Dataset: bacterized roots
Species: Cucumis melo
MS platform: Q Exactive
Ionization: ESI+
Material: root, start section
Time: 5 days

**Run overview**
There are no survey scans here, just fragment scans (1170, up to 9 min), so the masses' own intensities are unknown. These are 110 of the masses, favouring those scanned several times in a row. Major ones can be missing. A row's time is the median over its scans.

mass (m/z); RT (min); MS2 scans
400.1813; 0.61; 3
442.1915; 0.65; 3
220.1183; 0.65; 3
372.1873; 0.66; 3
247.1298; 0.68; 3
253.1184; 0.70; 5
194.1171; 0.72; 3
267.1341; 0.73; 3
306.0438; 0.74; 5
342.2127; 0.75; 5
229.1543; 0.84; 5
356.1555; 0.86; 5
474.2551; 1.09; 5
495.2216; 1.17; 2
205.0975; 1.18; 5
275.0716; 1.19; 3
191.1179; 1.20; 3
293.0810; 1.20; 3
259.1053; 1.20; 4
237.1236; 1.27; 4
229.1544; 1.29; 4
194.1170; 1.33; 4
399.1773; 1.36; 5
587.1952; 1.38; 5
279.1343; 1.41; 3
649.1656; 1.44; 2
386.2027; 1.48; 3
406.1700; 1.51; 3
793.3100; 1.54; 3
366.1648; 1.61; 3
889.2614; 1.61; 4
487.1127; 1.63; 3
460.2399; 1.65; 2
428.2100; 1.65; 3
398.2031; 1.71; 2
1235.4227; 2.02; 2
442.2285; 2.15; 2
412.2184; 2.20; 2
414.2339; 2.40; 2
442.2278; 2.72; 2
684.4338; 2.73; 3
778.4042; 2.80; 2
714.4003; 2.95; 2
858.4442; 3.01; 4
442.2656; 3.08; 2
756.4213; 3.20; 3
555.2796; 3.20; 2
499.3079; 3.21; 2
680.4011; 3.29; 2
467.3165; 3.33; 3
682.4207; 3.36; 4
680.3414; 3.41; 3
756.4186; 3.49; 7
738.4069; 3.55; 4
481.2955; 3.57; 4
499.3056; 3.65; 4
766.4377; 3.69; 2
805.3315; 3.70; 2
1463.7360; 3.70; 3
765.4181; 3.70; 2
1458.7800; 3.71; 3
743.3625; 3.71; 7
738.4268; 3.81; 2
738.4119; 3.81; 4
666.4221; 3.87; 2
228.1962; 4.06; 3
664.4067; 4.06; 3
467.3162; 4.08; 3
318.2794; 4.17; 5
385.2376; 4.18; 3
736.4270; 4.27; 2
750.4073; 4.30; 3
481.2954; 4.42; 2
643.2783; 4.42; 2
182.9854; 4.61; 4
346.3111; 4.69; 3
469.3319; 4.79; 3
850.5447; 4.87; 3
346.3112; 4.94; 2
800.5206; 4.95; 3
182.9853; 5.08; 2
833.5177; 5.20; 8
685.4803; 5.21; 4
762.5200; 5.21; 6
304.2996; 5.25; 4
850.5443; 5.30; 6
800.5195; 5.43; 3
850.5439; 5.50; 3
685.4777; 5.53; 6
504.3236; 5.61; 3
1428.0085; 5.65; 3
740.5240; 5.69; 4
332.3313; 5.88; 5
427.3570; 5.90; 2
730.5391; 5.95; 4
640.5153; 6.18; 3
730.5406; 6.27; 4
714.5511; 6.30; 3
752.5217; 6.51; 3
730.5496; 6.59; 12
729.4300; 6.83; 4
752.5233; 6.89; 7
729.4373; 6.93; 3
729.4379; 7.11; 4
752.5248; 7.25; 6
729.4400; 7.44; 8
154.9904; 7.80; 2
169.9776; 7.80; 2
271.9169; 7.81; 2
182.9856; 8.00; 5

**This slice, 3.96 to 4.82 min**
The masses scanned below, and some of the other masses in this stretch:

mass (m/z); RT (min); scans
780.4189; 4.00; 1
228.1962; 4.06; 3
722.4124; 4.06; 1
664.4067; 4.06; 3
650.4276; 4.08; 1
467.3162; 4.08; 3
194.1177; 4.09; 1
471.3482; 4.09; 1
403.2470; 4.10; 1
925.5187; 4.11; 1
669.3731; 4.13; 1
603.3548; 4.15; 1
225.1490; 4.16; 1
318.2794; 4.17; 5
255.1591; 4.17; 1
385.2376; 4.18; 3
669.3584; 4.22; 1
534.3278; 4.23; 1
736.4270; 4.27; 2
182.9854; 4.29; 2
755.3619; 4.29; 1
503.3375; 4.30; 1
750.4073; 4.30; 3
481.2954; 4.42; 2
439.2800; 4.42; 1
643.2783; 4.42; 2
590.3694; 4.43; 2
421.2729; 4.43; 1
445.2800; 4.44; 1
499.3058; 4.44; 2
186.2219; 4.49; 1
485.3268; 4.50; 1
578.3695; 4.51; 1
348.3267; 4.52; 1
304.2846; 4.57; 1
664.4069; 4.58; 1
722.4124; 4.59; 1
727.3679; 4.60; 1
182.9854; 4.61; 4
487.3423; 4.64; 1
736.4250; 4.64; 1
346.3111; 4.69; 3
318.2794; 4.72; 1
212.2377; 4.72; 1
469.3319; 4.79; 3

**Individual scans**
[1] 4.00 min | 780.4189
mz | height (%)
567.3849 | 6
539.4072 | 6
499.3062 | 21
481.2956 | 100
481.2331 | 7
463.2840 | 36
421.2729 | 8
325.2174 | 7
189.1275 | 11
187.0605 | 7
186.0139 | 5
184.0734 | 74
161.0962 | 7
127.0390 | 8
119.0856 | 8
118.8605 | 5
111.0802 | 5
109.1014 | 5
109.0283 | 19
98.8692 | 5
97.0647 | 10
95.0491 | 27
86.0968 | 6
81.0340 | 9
By mass alone: 127.0390 C6H7O3+, 119.0856 C9H11+, 109.1014 C8H13+, 109.0283 C6H5O2+, 97.0647 C6H9O+, 95.0491 C6H7O+, 86.0968 C5H12N+, 81.0340 C5H5O+.

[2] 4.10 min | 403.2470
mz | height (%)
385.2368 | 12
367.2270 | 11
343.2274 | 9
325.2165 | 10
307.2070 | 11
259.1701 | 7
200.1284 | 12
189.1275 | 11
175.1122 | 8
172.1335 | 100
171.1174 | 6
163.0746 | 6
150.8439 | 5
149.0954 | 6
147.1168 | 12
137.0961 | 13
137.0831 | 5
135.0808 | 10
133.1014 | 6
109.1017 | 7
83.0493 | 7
Neutral losses: H2O to 385.2368. By mass alone: 172.1335 C9H18NO2+, 171.1174 C13H15+, 147.1168 C11H15+, 137.0961 C9H13O+, 135.0808 C9H11O+, 133.1014 C10H13+, 109.1017 C8H13+, 83.0493 C5H7O+.

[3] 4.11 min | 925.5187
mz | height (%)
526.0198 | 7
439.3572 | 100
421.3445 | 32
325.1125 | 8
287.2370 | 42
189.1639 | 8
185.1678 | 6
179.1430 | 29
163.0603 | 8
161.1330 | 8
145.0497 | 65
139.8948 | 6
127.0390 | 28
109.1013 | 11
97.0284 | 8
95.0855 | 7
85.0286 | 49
Tentative composition C48H77O17+.
Peak formulas, by exact mass: m/z 85.0286 C4H5O2+; m/z 95.0855 C7H11+; m/z 97.0284 C5H5O2+; m/z 109.1013 C8H13+; m/z 127.0390 C6H7O3+; m/z 145.0497 C6H9O4+; m/z 161.1330 C12H17+; m/z 163.0603 C6H11O5+; m/z 179.1430 C12H19O+; m/z 189.1639 C14H21+; m/z 287.2370 C20H31O+; m/z 325.1125 C12H21O10+; m/z 439.3572 C30H47O2+

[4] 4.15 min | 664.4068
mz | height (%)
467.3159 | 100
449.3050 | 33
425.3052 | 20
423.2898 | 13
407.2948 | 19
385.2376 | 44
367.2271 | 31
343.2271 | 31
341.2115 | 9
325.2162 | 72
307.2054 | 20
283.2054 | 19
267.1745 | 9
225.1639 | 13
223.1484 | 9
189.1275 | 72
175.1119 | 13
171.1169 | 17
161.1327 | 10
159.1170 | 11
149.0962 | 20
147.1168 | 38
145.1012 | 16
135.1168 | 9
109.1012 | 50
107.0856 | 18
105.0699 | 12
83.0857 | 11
Ion C36H58NO10+, likely [M+NH4]+ of C36H54O10; structure open. Likely class: Steroids and steroid derivatives.
Possible structures for C36H54O10 [M+NH4]+ (probability): CC(C)=CC1CC(C)(O)C2C(CC3(C)C4CC=C5C(CC(OC6OC(CO)C(O)C(O)C6O)C(=O)C5(C)C)C4(C)C(=O)CC23C)O1 (in silico): 0.12; none of these: 0.88
Peak formulas, by exact mass: m/z 83.0857 C6H11+; m/z 105.0699 C8H9+; m/z 107.0856 C8H11+; m/z 109.1012 C8H13+; m/z 135.1168 C10H15+; m/z 145.1012 C11H13+; m/z 147.1168 C11H15+; m/z 149.0962 C10H13O+; m/z 159.1170 C12H15+; m/z 161.1327 C12H17+; m/z 171.1169 C13H15+; m/z 175.1119 C12H15O+; m/z 189.1275 C13H17O+; m/z 223.1484 C17H19+; m/z 225.1639 C17H21+; m/z 267.1745 C19H23O+; m/z 283.2054 C20H27O+; m/z 307.2054 C22H27O+; m/z 325.2162 C22H29O2+; m/z 341.2115 C22H29O3+; m/z 343.2271 C22H31O3+; m/z 367.2271 C24H31O3+; m/z 385.2376 C24H33O4+; m/z 407.2948 C28H39O2+; m/z 423.2898 C28H39O3+; m/z 425.3052 C28H41O3+; m/z 467.3159 C30H43O4+

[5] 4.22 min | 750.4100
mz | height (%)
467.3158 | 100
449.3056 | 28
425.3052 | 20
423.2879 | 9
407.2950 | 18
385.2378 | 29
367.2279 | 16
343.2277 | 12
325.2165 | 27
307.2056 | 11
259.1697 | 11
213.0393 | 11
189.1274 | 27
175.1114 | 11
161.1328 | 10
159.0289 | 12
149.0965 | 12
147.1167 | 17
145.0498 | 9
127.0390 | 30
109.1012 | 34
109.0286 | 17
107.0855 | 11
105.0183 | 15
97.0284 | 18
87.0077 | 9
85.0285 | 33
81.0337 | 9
Ion C39H60NO13+, likely [M+NH4]+ of C39H56O13; structure open.
Possible structures for C39H56O13 [M+NH4]+ (probability): CC(C)=CC1CC(C)(O)C2C(CC3(C)C4CC=C5C(CC(OC6OC(COC(=O)CC(=O)O)C(O)C(O)C6O)C(=O)C5(C)C)C4(C)C(=O)CC23C)O1 (in silico): 0.17; none of these: 0.83
Peak formulas, by exact mass: m/z 81.0337 C5H5O+; m/z 85.0285 C4H5O2+; m/z 87.0077 C3H3O3+; m/z 97.0284 C5H5O2+; m/z 105.0183 C3H5O4+; m/z 107.0855 C8H11+; m/z 109.0286 C6H5O2+; m/z 109.1012 C8H13+; m/z 127.0390 C6H7O3+; m/z 145.0498 C6H9O4+; m/z 147.1167 C11H15+; m/z 149.0965 C10H13O+; m/z 159.0289 C6H7O5+; m/z 161.1328 C12H17+; m/z 175.1114 C12H15O+; m/z 189.1274 C13H17O+; m/z 213.0393 C9H9O6+; m/z 259.1697 C17H23O2+; m/z 307.2056 C22H27O+; m/z 325.2165 C22H29O2+; m/z 343.2277 C22H31O3+; m/z 367.2279 C24H31O3+; m/z 385.2378 C24H33O4+; m/z 407.2950 C28H39O2+; m/z 423.2879 C28H39O3+; m/z 425.3052 C28H41O3+; m/z 449.3056 C30H41O3+; m/z 467.3158 C30H43O4+

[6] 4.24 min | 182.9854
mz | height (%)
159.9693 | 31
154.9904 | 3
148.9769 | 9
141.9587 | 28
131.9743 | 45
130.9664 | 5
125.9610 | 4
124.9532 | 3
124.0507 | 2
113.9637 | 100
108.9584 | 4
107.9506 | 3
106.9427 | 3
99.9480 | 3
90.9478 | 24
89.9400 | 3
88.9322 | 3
Reads as inorganic or metal-containing ion.

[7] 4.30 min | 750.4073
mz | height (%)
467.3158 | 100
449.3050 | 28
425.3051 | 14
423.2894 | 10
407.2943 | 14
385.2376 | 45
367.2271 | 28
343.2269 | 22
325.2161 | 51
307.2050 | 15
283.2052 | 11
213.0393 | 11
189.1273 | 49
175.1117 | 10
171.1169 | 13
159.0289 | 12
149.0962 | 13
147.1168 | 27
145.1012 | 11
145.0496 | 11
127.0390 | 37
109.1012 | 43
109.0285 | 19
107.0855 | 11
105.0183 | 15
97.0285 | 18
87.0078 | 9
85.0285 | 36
Ion C39H60NO13+, likely [M+NH4]+ of C39H56O13; structure open.
Possible structures for C39H56O13 [M+NH4]+ (probability): CC(C)=CC1CC(C)(O)C2C(CC3(C)C4CC=C5C(CC(OC6OC(COC(=O)CC(=O)O)C(O)C(O)C6O)C(=O)C5(C)C)C4(C)C(=O)CC23C)O1 (in silico): 0.17; none of these: 0.83
Peak formulas, by exact mass: m/z 85.0285 C4H5O2+; m/z 87.0078 C3H3O3+; m/z 97.0285 C5H5O2+; m/z 105.0183 C3H5O4+; m/z 107.0855 C8H11+; m/z 109.0285 C6H5O2+; m/z 109.1012 C8H13+; m/z 127.0390 C6H7O3+; m/z 145.0496 C6H9O4+; m/z 145.1012 C11H13+; m/z 147.1168 C11H15+; m/z 149.0962 C10H13O+; m/z 159.0289 C6H7O5+; m/z 171.1169 C13H15+; m/z 175.1117 C12H15O+; m/z 189.1273 C13H17O+; m/z 213.0393 C9H9O6+; m/z 283.2052 C20H27O+; m/z 307.2050 C22H27O+; m/z 325.2161 C22H29O2+; m/z 343.2269 C22H31O3+; m/z 367.2271 C24H31O3+; m/z 385.2376 C24H33O4+; m/z 407.2943 C28H39O2+; m/z 423.2894 C28H39O3+; m/z 425.3051 C28H41O3+; m/z 449.3050 C30H41O3+; m/z 467.3158 C30H43O4+

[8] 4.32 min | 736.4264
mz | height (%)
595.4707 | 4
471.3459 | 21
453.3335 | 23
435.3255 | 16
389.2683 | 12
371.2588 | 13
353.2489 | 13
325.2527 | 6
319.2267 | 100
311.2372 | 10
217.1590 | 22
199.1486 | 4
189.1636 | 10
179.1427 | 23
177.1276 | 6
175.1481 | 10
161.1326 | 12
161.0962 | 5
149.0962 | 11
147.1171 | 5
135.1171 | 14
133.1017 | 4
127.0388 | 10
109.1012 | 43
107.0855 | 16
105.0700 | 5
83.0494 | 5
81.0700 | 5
Ion C39H62NO12+, likely [M+NH4]+ of C39H58O12; structure open.
Peak formulas, by exact mass: m/z 81.0700 C6H9+; m/z 83.0494 C5H7O+; m/z 105.0700 C8H9+; m/z 107.0855 C8H11+; m/z 109.1012 C8H13+; m/z 127.0388 C6H7O3+; m/z 133.1017 C10H13+; m/z 135.1171 C10H15+; m/z 147.1171 C11H15+; m/z 149.0962 C10H13O+; m/z 161.0962 C11H13O+; m/z 161.1326 C12H17+; m/z 175.1481 C13H19+; m/z 177.1276 C12H17O+; m/z 179.1427 C12H19O+; m/z 189.1636 C14H21+; m/z 199.1486 C15H19+; m/z 217.1590 C15H21O+; m/z 311.2372 C22H31O+; m/z 319.2267 C20H31O3+; m/z 325.2527 C23H33O+; m/z 353.2489 C24H33O2+; m/z 371.2588 C24H35O3+; m/z 389.2683 C24H37O4+; m/z 435.3255 C30H43O2+; m/z 471.3459 C30H47O4+

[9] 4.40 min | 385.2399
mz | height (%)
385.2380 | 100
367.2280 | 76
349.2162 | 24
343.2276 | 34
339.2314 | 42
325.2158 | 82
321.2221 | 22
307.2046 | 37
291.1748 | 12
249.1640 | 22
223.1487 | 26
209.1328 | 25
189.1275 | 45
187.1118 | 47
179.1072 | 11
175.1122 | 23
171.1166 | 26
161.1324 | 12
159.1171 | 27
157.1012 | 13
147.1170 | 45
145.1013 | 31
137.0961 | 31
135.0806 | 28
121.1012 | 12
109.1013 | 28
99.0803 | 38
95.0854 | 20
Tentative composition C24H33O4+.
Peak formulas, by exact mass: m/z 95.0854 C7H11+; m/z 99.0803 C6H11O+; m/z 109.1013 C8H13+; m/z 121.1012 C9H13+; m/z 135.0806 C9H11O+; m/z 137.0961 C9H13O+; m/z 145.1013 C11H13+; m/z 147.1170 C11H15+; m/z 157.1012 C12H13+; m/z 159.1171 C12H15+; m/z 161.1324 C12H17+; m/z 171.1166 C13H15+; m/z 175.1122 C12H15O+; m/z 179.1072 C11H15O2+; m/z 187.1118 C13H15O+; m/z 189.1275 C13H17O+; m/z 209.1328 C16H17+; m/z 223.1487 C17H19+; m/z 249.1640 C19H21+; m/z 291.1748 C21H23O+; m/z 307.2046 C22H27O+ (C2H6O3 lost); m/z 321.2221 C23H29O+ (CH2O2 + H2O lost); m/z 325.2158 C22H29O2+ (C2H4O2 lost); m/z 339.2314 C23H31O2+ (CH2O2 lost); m/z 343.2276 C22H31O3+ (C2H2O lost); m/z 349.2162 C24H29O2+ (2 H2O lost); m/z 367.2280 C24H31O3+ (H2O lost); m/z 385.2380 C24H33O4+ precursor

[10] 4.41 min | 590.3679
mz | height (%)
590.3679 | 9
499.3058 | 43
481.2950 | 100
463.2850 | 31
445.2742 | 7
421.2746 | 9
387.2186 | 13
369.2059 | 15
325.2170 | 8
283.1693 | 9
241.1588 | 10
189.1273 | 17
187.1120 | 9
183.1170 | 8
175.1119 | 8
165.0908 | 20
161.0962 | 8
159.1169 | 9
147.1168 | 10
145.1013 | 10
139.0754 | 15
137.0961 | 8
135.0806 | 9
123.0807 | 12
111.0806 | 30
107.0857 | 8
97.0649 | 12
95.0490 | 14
[M+NH4]+ of C33H48O8; best candidate, uncertain: CCC(=O)OC(C)(C)C=CC(=O)C(C)(O)C1C(O)CC2(C)C3CC=C4C(CC(O)C(=O)C4(C)C)C3(C)C(=O)CC12C. Likely class: Steroids and steroid derivatives.
Possible structures for C33H48O8 [M+NH4]+ (probability): CCC(=O)OC(C)(C)C=CC(=O)C(C)(O)C1C(O)CC2(C)C3CC=C4C(CC(O)C(=O)C4(C)C)C3(C)C(=O)CC12C: 0.62; none of these: 0.38
Peak formulas, by exact mass: m/z 95.0490 C6H7O+; m/z 97.0649 C6H9O+; m/z 107.0857 C8H11+; m/z 111.0806 C7H11O+; m/z 123.0807 C8H11O+; m/z 135.0806 C9H11O+; m/z 137.0961 C9H13O+; m/z 139.0754 C8H11O2+; m/z 145.1013 C11H13+; m/z 147.1168 C11H15+; m/z 159.1169 C12H15+; m/z 161.0962 C11H13O+; m/z 165.0908 C10H13O2+; m/z 175.1119 C12H15O+; m/z 183.1170 C14H15+; m/z 187.1120 C13H15O+; m/z 189.1273 C13H17O+; m/z 241.1588 C17H21O+; m/z 283.1693 C19H23O2+; m/z 325.2170 C22H29O2+; m/z 369.2059 C23H29O4+; m/z 387.2186 C23H31O5+; m/z 445.2742 C30H37O3+; m/z 463.2850 C30H39O4+; m/z 481.2950 C30H41O5+; m/z 499.3058 C30H43O6+ (C3H9NO2 lost); m/z 590.3679 C33H52NO8+ precursor

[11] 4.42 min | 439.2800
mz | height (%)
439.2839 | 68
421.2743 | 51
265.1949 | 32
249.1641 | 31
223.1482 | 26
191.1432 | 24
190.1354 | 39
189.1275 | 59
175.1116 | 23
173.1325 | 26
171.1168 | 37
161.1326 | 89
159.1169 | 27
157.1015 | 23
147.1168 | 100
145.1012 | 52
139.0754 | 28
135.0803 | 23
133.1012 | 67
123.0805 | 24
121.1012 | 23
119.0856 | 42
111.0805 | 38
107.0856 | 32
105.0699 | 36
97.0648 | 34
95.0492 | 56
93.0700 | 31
By mass alone: 173.1325 C13H17+, 171.1168 C13H15+, 161.1326 C12H17+, 159.1169 C12H15+, 157.1015 C12H13+, 147.1168 C11H15+, 145.1012 C11H13+, 135.0803 C9H11O+, 133.1012 C10H13+, 123.0805 C8H11O+, 121.1012 C9H13+, 119.0856 C9H11+, 111.0805 C7H11O+, 107.0856 C8H11+, 105.0699 C8H9+, 97.0648 C6H9O+, 95.0492 C6H7O+, 93.0700 C7H9+. Formula candidates: C23H39N2O6+ 0.20.

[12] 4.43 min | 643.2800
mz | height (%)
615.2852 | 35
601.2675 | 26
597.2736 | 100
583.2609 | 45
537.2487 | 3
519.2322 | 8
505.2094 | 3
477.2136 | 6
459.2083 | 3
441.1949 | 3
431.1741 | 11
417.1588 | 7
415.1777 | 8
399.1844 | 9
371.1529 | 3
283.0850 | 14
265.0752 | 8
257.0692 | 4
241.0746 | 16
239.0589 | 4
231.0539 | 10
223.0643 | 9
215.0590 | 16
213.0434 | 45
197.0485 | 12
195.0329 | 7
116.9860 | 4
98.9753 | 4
Neutral losses: CO to 615.2852, C2H2O to 601.2675, CH2O2 to 597.2736. Formula candidates: C32H43N4O8S+ 0.11.

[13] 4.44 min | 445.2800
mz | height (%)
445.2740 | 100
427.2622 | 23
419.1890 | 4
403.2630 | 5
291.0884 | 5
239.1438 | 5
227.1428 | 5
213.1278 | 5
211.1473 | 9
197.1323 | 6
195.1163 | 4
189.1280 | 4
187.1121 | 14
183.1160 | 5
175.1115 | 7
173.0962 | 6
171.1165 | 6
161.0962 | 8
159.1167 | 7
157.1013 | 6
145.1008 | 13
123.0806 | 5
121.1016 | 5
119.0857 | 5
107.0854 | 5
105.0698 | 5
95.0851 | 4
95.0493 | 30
By mass alone: 171.1165 C13H15+, 159.1167 C12H15+, 157.1013 C12H13+, 145.1008 C11H13+, 123.0806 C8H11O+, 121.1016 C9H13+, 119.0857 C9H11+, 107.0854 C8H11+, 105.0698 C8H9+, 95.0851 C7H11+, 95.0493 C6H7O+.

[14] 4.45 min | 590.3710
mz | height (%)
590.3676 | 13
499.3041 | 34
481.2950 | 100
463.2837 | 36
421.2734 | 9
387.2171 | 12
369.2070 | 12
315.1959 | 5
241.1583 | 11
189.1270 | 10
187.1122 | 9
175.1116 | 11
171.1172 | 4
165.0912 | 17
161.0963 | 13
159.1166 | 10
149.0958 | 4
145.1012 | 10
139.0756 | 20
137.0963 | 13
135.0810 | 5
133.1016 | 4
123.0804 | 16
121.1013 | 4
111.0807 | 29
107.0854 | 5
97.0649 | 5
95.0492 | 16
[M+NH4]+ of C33H48O8; best candidate, uncertain: CCC(=O)OC(C)(C)C=CC(=O)C(C)(O)C1C(O)CC2(C)C3CC=C4C(CC(O)C(=O)C4(C)C)C3(C)C(=O)CC12C. Likely class: Steroids and steroid derivatives.
Possible structures for C33H48O8 [M+NH4]+ (probability): CCC(=O)OC(C)(C)C=CC(=O)C(C)(O)C1C(O)CC2(C)C3CC=C4C(CC(O)C(=O)C4(C)C)C3(C)C(=O)CC12C: 0.62; none of these: 0.38
Peak formulas, by exact mass: m/z 95.0492 C6H7O+; m/z 97.0649 C6H9O+; m/z 107.0854 C8H11+; m/z 111.0807 C7H11O+; m/z 121.1013 C9H13+; m/z 123.0804 C8H11O+; m/z 133.1016 C10H13+; m/z 135.0810 C9H11O+; m/z 137.0963 C9H13O+; m/z 139.0756 C8H11O2+; m/z 145.1012 C11H13+; m/z 149.0958 C10H13O+; m/z 159.1166 C12H15+; m/z 161.0963 C11H13O+; m/z 165.0912 C10H13O2+; m/z 171.1172 C13H15+; m/z 175.1116 C12H15O+; m/z 187.1122 C13H15O+; m/z 189.1270 C13H17O+; m/z 241.1583 C17H21O+; m/z 315.1959 C20H27O3+; m/z 369.2070 C23H29O4+; m/z 387.2171 C23H31O5+; m/z 463.2837 C30H39O4+; m/z 481.2950 C30H41O5+; m/z 499.3041 C30H43O6+ (C3H9NO2 lost); m/z 590.3676 C33H52NO8+ precursor

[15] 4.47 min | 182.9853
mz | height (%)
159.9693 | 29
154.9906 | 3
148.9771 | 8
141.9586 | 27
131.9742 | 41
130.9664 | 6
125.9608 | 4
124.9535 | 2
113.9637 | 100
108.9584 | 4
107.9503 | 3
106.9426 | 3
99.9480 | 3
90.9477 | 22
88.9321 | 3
Reads as inorganic or metal-containing ion.

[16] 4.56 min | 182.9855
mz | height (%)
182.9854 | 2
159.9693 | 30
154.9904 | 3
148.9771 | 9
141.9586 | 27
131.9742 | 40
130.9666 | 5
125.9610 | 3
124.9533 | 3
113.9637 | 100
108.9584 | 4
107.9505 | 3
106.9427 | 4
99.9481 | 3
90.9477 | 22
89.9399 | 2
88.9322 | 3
Reads as inorganic or metal-containing ion.

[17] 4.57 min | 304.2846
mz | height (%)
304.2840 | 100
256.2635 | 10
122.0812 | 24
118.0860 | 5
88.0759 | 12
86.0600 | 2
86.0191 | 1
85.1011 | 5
Tentatively N,N-bis(2-hydroxyethyl)tridecan-1-amine oxide, CCCCCCCCCCCCC[N+]([O-])(CCO)CCO or a related isomer (C17H37NO3, [M+H]+). Likely class: Organonitrogen compounds.
Peak formulas, by exact mass: m/z 85.1011 C6H13+; m/z 86.0600 C4H8NO+; m/z 88.0759 C4H10NO+; m/z 118.0860 C5H12NO2+; m/z 122.0812 C4H12NO3+; m/z 256.2635 C16H34NO+ (CH4O2 lost); m/z 304.2840 C17H38NO3+ precursor

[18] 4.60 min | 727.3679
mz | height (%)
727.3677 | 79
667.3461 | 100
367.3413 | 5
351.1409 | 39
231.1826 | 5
Ion C38H56NaO12+, likely [M+Na]+ of C38H56O12; structure open.
Possible structures for C38H56O12 [M+Na]+ (probability): CC(=O)OC1CC23CC24CCC(OC2OC(CO)C(O)C(O)C2O)C(C)(C)C4CC=C3C2(C)CC3(O)OC(C(=O)C4OC4(C)C)C(C)C3C12C: 0.35; CC(=O)OC1CC23CC24CCC(OC2OC(C(O)CO)C(O)C2O)C(C)(C)C4CC=C3C2(C)C1(C)CC1C(C)C(C(=O)C3OC3(C)C)OC12O: 0.04; none of these: 0.61
Peak formulas, by exact mass: m/z 351.1409 C16H24NaO7+; m/z 667.3461 C36H52NaO10+ (C2H4O2 lost); m/z 727.3677 C38H56NaO12+ precursor

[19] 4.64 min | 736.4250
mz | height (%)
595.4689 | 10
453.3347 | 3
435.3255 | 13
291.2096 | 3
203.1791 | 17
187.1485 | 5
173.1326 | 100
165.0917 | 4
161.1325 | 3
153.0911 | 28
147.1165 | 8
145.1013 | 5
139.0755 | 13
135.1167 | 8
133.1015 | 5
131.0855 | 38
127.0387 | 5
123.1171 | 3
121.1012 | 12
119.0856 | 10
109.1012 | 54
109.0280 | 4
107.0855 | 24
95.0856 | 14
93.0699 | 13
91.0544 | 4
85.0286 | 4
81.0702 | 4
By mass alone: 173.1326 C13H17+, 147.1165 C11H15+, 135.1167 C10H15+, 131.0855 C10H11+, 121.1012 C9H13+, 119.0856 C9H11+, 109.1012 C8H13+, 107.0855 C8H11+, 95.0856 C7H11+, 93.0699 C7H9+. Formula candidates: C39H62NO12+ 0.10; C37H63NNaO12+ 0.09.

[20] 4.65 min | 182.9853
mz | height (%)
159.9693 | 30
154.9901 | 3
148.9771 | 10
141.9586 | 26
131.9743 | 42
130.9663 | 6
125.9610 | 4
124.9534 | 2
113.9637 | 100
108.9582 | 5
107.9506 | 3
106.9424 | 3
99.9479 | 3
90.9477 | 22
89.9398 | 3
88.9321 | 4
Probably not a sample metabolite as such: iron adduct ion, FeC5H7N2O2+.

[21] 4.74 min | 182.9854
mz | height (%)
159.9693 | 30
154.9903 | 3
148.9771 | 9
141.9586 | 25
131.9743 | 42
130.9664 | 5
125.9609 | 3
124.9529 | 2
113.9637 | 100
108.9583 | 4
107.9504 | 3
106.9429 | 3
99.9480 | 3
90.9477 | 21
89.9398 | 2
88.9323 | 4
Reads as inorganic or metal-containing ion.

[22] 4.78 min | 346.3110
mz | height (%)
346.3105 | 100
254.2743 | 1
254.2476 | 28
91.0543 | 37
Tentatively CC(=O)CCCCCCCCCCCC[N+](C)(C)Cc1ccccc1 or a related isomer (C23H40NO, [M]+). Likely class: Benzene and substituted derivatives.
Peak formulas, by exact mass: m/z 91.0543 C7H7+; m/z 254.2476 C16H32NO+ (C7H8 lost); m/z 346.3105 C23H40NO+ precursor

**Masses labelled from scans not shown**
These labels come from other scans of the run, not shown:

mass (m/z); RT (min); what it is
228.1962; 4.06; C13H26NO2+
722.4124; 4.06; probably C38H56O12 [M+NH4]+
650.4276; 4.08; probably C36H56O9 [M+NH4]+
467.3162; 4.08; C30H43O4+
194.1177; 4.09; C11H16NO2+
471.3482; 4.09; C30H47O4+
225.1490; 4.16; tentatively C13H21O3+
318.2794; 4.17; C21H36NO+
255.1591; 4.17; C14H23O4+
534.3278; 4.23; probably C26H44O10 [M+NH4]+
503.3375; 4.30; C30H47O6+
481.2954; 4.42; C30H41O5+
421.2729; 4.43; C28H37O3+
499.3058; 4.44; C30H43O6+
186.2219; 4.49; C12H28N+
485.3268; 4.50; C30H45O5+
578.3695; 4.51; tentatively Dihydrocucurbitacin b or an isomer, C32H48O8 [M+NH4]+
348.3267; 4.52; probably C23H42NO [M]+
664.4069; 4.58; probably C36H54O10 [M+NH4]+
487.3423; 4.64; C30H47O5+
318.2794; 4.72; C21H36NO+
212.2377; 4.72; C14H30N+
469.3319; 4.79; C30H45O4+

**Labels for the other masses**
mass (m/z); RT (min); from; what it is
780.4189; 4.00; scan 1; no label
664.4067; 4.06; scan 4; probably C36H54O10 [M+NH4]+
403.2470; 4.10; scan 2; no label
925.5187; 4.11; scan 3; tentatively C48H77O17+
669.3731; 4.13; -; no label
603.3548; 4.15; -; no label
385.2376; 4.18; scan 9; tentatively C24H33O4+
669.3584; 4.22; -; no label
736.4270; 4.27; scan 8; probably C39H58O12 [M+NH4]+
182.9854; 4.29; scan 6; probably an inorganic or metal-containing ion
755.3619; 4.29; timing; probably [M+Na]+ of the molecule that gives 750.4073 (C39H56O13)
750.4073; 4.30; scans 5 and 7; probably C39H56O13 [M+NH4]+
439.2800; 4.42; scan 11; no label
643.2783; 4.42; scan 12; no label
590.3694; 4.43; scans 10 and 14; tentatively CCC(=O)OC(C)(C)C=CC(=O)C(C)(O)C1C(O)CC2(C)C3CC=C4C(CC(O)C(=O)C4(C)C)C3(C)C(=O)CC12C, C33H48O8 [M+NH4]+
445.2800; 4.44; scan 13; no label
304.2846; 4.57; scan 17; tentatively N,N-bis(2-hydroxyethyl)tridecan-1-amine oxide or an isomer, C17H37NO3 [M+H]+, usually a lab contaminant
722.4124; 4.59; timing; probably [M+NH4]+ of the molecule that gives 727.3679 (C38H56O12)
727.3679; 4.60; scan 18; probably C38H56O12 [M+Na]+
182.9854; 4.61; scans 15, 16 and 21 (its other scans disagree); probably an inorganic or metal-containing ion
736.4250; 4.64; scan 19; no label
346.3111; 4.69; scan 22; tentatively CC(=O)CCCCCCCCCCCC[N+](C)(C)Cc1ccccc1 or an isomer, C23H40NO [M]+, usually a lab contaminant

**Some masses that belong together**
- At 4.30 min, 2 masses probably come from one molecule, C39H56O13: 750.4073 [M+NH4]+ and 755.3619 [M+Na]+.
- At 4.60 min, 2 masses probably come from one molecule, C38H56O12: 727.3679 [M+Na]+ and 722.4124 [M+NH4]+.